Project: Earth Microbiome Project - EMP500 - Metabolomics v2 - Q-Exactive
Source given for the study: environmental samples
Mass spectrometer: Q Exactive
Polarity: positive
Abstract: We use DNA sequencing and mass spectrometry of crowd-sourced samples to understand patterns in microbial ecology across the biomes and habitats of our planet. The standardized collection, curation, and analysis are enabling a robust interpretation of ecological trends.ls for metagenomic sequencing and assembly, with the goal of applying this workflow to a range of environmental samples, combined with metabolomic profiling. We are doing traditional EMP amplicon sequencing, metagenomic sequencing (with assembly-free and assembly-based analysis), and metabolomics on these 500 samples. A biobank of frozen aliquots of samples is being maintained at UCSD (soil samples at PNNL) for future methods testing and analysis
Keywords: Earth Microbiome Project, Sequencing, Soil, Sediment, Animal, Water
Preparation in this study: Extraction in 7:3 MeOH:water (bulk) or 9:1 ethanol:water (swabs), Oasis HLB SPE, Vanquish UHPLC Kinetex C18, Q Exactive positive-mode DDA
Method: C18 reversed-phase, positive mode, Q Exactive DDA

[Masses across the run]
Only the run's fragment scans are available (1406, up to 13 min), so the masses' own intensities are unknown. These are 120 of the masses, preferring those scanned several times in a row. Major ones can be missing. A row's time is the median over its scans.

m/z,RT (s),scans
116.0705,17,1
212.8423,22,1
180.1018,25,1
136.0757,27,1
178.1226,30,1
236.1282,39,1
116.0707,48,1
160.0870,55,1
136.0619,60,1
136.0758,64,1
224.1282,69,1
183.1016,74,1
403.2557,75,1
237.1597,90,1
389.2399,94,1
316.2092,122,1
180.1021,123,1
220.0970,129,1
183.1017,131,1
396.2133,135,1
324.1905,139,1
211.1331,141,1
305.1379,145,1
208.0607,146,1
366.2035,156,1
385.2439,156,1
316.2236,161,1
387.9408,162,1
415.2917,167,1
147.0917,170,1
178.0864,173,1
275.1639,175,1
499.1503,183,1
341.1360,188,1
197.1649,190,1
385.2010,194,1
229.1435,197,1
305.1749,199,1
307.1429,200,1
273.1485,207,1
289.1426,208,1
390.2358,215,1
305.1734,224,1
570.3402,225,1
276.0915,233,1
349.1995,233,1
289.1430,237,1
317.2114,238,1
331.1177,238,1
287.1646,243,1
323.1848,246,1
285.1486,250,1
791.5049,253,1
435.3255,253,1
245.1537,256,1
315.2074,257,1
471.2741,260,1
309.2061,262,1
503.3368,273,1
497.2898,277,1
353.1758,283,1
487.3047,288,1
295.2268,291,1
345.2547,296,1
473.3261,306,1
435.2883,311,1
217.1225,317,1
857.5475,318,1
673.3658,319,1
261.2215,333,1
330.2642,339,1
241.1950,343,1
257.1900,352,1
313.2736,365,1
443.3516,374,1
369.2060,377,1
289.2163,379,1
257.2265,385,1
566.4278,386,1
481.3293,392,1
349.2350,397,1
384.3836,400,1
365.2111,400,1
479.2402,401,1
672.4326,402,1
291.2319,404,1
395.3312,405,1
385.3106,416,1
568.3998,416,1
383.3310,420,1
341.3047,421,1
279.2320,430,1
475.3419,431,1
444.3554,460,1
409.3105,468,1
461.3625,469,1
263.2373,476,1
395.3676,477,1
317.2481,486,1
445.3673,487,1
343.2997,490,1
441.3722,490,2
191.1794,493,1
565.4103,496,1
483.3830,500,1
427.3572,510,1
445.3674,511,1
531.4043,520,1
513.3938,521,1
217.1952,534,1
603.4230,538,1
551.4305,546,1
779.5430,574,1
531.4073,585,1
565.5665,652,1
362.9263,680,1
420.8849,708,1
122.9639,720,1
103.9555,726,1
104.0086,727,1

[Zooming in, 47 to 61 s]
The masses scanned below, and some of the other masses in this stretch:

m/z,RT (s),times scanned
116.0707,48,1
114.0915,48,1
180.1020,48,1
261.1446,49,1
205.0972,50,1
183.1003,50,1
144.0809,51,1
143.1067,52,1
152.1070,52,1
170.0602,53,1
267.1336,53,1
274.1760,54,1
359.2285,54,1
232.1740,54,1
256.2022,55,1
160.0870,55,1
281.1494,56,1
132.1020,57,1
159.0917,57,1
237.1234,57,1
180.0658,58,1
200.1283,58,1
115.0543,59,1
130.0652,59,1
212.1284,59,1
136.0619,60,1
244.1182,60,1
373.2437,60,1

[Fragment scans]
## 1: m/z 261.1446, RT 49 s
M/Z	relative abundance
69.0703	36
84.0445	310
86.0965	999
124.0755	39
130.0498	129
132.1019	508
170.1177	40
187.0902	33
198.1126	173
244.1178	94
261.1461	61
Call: gamma-Glutamylleucine, C11H20N2O5, [M+H]+, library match (level 2). SMILES CC(C)CC(NC(=O)CCC(N)C(=O)O)C(=O)O Stereochemistry is not determined. (Organic acids and derivatives / Carboxylic acids and derivatives).
Annotated peaks:
84.0445: C4H6NO+
86.0965: C5H12N+
130.0498: C5H8NO3+
132.1019: C6H14NO2+
170.1177: C9H16NO2+
198.1126: C10H16NO3+
244.1178: C11H18NO5+
261.1461: C11H21N2O5+ precursor

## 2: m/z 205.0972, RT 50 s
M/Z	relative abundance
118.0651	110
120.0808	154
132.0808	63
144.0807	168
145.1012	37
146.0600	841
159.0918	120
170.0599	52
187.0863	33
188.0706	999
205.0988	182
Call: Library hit: Tryptophan; C11H12N2O2; [M+H]+; NC(Cc1c[nH]c2ccccc12)C(=O)O. Alternative with the same formula: O=C(O)CNCc1c[nH]c2ccccc12. Class: Indoles and derivatives.
Annotated peaks:
118.0651: C8H8N+
132.0808: C9H10N+
144.0807: C10H10N+
146.0600: C9H8NO+
159.0918: C10H11N2+
170.0599: C11H8NO+
188.0706: C11H10NO2+
205.0988: C11H13N2O2+ precursor

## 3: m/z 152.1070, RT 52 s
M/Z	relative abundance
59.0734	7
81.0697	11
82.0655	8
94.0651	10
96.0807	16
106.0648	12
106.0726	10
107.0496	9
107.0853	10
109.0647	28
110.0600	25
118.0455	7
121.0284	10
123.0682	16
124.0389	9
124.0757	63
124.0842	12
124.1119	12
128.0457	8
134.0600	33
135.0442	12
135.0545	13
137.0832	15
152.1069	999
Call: Ion formula C9H14NO+; adduct and structure open.
Annotated peaks:
81.0697: C6H9+
82.0655: C5H8N+
94.0651: C6H8N+
96.0807: C6H10N+
106.0648: C7H8N+
107.0496: C7H7O+
107.0853: C8H11+
109.0647: C7H9O+
110.0600: C6H8NO+
123.0682: C7H9NO+•
124.0757: C7H10NO+
124.1119: C8H14N+
137.0832: C8H11NO+•
152.1069: C9H14NO+ precursor

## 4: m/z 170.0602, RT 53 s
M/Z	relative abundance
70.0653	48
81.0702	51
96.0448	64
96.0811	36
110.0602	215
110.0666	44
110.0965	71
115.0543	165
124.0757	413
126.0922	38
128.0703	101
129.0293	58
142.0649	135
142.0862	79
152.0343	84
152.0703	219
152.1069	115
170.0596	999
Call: Ion formula C11H8NO+; adduct and structure open. A better scan would help confirm this.

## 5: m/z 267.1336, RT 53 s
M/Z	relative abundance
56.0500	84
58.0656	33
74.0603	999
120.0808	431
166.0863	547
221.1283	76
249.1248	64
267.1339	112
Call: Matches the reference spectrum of H-Thr-Phe-OH. Formula C13H18N2O4, ion [M+H]+, structure CC(O)C(N)C(=O)NC(Cc1ccccc1)C(=O)O.
Annotated peaks:
56.0500: C3H6N+
58.0656: C3H8N+
74.0603: C3H8NO+
120.0808: C8H10N+ phenylalanine immonium
166.0863: C9H12NO2+
221.1283: C12H17N2O2+
267.1339: C13H19N2O4+ precursor

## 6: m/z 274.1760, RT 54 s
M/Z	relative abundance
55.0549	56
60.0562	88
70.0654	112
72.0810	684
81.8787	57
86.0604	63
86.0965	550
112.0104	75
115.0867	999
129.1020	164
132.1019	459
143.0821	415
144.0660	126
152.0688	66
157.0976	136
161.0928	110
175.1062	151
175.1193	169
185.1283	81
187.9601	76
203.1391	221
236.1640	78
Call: Likely formula C12H23N3O4 ([M+H]+, ion C12H24N3O4+).
Annotated peaks:
55.0549: C4H7+
70.0654: C4H8N+
72.0810: C4H10N+
86.0604: C4H8NO+
86.0965: C5H12N+
115.0867: C5H11N2O+
129.1020: C6H13N2O+
132.1019: C6H14NO2+
143.0821: C6H11N2O2+
144.0660: C6H10NO3+
157.0976: C7H13N2O2+
161.0928: C6H13N2O3+
185.1283: C9H17N2O2+
203.1391: C9H19N2O3+

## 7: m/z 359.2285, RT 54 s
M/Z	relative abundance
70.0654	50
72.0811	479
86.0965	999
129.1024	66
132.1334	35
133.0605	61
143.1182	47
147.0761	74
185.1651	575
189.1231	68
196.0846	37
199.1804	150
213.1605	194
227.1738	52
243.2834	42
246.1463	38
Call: Likely formula C16H30N4O5 ([M+H]+, ion C16H31N4O5+). Likely class: Polypeptides.
Annotated peaks:
70.0654: C4H8N+
72.0811: C4H10N+
86.0965: C5H12N+
129.1024: C6H13N2O+
133.0605: C4H9N2O3+
143.1182: C7H15N2O+
147.0761: C5H11N2O3+
185.1651: C10H21N2O+
189.1231: C8H17N2O3+
199.1804: C11H23N2O+
213.1605: C11H21N2O2+

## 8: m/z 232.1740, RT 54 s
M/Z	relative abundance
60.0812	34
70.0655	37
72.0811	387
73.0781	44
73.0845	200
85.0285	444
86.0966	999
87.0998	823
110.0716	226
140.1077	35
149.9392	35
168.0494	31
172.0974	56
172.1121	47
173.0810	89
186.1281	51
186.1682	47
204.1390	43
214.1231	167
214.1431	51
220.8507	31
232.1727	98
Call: Tentatively H-Ile-Val-OH, CCC(C)C(N)C(=O)NC(C(=O)O)C(C)C or a related isomer (C11H22N2O3, [M+H]+). Likely class: Carboxylic acids and derivatives. What was isolated is the M+1 isotope of that ion.

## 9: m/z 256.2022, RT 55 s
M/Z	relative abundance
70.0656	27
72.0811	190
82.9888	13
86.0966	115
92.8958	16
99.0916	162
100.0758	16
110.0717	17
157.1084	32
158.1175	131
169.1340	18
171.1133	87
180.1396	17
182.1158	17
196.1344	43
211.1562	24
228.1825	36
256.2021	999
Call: Tentative composition C13H26N3O2+. This ion alone may not settle the call.
Annotated peaks:
70.0656: C4H8N+
72.0811: C4H10N+
86.0966: C5H12N+
99.0916: C5H11N2+
100.0758: C5H10NO+
110.0717: C5H8N3+
158.1175: C8H16NO2+
169.1340: C9H17N2O+
171.1133: C8H15N2O2+
256.2021: C13H26N3O2+ precursor

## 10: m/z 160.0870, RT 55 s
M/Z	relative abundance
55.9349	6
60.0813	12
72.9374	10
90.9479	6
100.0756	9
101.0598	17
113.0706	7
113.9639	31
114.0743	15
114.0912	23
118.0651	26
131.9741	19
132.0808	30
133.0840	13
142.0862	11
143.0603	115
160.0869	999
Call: Tentative composition C9H10N3+. Possibly formed in the source.

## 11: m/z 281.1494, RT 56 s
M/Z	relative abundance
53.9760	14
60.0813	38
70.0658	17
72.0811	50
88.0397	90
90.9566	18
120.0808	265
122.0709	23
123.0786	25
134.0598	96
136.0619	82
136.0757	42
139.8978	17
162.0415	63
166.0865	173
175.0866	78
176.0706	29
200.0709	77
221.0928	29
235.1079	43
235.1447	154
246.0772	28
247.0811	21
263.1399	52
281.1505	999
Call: Likely formula C14H20N2O4 ([M+H]+, ion C14H21N2O4+). Likely class: Carboxylic acids and derivatives.
Annotated peaks:
60.0813: C3H10N+
70.0658: C4H8N+
72.0811: C4H10N+
88.0397: C3H6NO2+
120.0808: C8H10N+
134.0598: C8H8NO+
136.0757: C8H10NO+
162.0415: C8H6N2O2+•
166.0865: C9H12NO2+
175.0866: C10H11N2O+
176.0706: C10H10NO2+
200.0709: C12H10NO2+
221.0928: C11H13N2O3+
235.1079: C12H15N2O3+
235.1447: C13H19N2O2+
263.1399: C14H19N2O3+
281.1505: C14H21N2O4+ precursor

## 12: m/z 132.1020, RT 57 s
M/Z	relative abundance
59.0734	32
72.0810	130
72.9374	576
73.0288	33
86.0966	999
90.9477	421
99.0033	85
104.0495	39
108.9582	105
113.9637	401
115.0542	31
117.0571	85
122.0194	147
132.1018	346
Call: Tentatively Leucine, CC(C)CC(N)C(=O)O or a related isomer (C6H13NO2, [M+H]+).

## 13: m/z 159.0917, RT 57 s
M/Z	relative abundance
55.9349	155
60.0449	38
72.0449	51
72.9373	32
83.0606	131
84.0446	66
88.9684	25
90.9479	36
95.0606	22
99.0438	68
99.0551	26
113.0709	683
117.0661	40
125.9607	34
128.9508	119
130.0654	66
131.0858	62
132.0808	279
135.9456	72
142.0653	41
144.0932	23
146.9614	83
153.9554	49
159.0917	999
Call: Tentative composition C10H11N2+.

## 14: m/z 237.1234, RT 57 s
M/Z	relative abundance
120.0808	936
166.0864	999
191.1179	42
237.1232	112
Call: Likely formula C12H16N2O3 ([M+H]+, ion C12H17N2O3+). Likely class: Carboxylic acids and derivatives.
Chance of each structure for C12H16N2O3 [M+H]+:
Ala-phe, CC(N)C(=O)NC(Cc1ccccc1)C(=O)O (31%)
not listed (69%)
Annotated peaks:
120.0808: C8H10N+
166.0864: C9H12NO2+
191.1179: C11H15N2O+
237.1232: C12H17N2O3+ precursor

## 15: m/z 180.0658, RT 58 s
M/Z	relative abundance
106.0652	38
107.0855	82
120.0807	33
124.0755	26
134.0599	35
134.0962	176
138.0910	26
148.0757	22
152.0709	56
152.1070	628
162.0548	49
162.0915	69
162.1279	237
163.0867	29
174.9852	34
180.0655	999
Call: Ion formula C9H10NO3+; adduct and structure open. This ion alone may not settle the call.

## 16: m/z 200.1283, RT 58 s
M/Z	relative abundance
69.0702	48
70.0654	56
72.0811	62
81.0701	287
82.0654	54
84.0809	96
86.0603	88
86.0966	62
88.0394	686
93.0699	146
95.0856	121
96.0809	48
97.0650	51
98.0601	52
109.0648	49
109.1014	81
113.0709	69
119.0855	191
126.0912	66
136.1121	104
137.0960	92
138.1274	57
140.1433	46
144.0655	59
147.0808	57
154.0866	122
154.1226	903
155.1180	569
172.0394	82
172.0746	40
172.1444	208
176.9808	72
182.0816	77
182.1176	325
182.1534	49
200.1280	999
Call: Ion formula C10H18NO3+; adduct and structure open. Likely class: Carboxylic acids and derivatives.
Annotated peaks:
69.0702: C5H9+
70.0654: C4H8N+
72.0811: C4H10N+
81.0701: C6H9+
82.0654: C5H8N+
84.0809: C5H10N+
86.0603: C4H8NO+
86.0966: C5H12N+
88.0394: C3H6NO2+
93.0699: C7H9+
95.0856: C7H11+
96.0809: C6H10N+
97.0650: C6H9O+
98.0601: C5H8NO+
109.0648: C7H9O+
109.1014: C8H13+
119.0855: C9H11+
126.0912: C7H12NO+
136.1121: C9H14N+
137.0960: C9H13O+
138.1274: C9H16N+
144.0655: C6H10NO3+
147.0808: C10H11O+
154.0866: C8H12NO2+
154.1226: C9H16NO+
182.1176: C10H16NO2+
200.1280: C10H18NO3+ precursor

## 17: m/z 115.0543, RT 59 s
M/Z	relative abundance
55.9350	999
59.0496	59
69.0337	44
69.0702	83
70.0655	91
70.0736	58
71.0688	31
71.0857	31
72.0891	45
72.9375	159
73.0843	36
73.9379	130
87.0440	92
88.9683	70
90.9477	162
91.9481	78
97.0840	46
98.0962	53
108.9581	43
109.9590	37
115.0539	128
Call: Reads as inorganic or metal-containing ion. A better scan would help confirm this.

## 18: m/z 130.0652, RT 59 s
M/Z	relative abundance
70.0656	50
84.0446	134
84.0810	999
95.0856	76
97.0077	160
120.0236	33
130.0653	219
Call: Tentative composition C9H8N+. Much of the strong signal is not assigned to this ion.

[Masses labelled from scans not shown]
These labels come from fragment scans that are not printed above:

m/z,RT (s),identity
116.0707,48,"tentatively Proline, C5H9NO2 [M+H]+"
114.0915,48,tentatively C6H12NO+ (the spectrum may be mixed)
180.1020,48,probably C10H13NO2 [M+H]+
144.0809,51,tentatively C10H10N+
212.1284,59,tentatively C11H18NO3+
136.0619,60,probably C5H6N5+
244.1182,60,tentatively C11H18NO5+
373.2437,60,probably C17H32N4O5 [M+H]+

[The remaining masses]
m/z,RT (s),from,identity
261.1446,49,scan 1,"putatively gamma-Glutamylleucine or an isomer, C11H20N2O5 [M+H]+"
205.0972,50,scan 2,"putatively Tryptophan or an isomer, C11H12N2O2 [M+H]+"
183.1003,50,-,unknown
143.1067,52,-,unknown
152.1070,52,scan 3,C9H14NO+
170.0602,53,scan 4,probably C11H8NO+
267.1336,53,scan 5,"putatively H-Thr-Phe-OH, C13H18N2O4 [M+H]+"
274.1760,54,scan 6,probably C12H23N3O4 [M+H]+
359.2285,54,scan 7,probably C16H30N4O5 [M+H]+
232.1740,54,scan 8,perhaps an isotope peak of C11H23N2O3+
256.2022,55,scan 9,tentatively C13H26N3O2+
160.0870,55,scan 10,tentatively C9H10N3+
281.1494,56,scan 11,probably C14H20N2O4 [M+H]+
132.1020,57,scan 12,"tentatively Leucine or an isomer, C6H13NO2 [M+H]+"
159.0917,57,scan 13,tentatively C10H11N2+
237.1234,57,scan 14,probably C12H16N2O3 [M+H]+
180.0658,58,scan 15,probably C9H10NO3+
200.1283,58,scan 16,C10H18NO3+
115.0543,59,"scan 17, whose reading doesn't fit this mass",unknown
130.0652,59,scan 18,tentatively C9H8N+ (the spectrum may be mixed)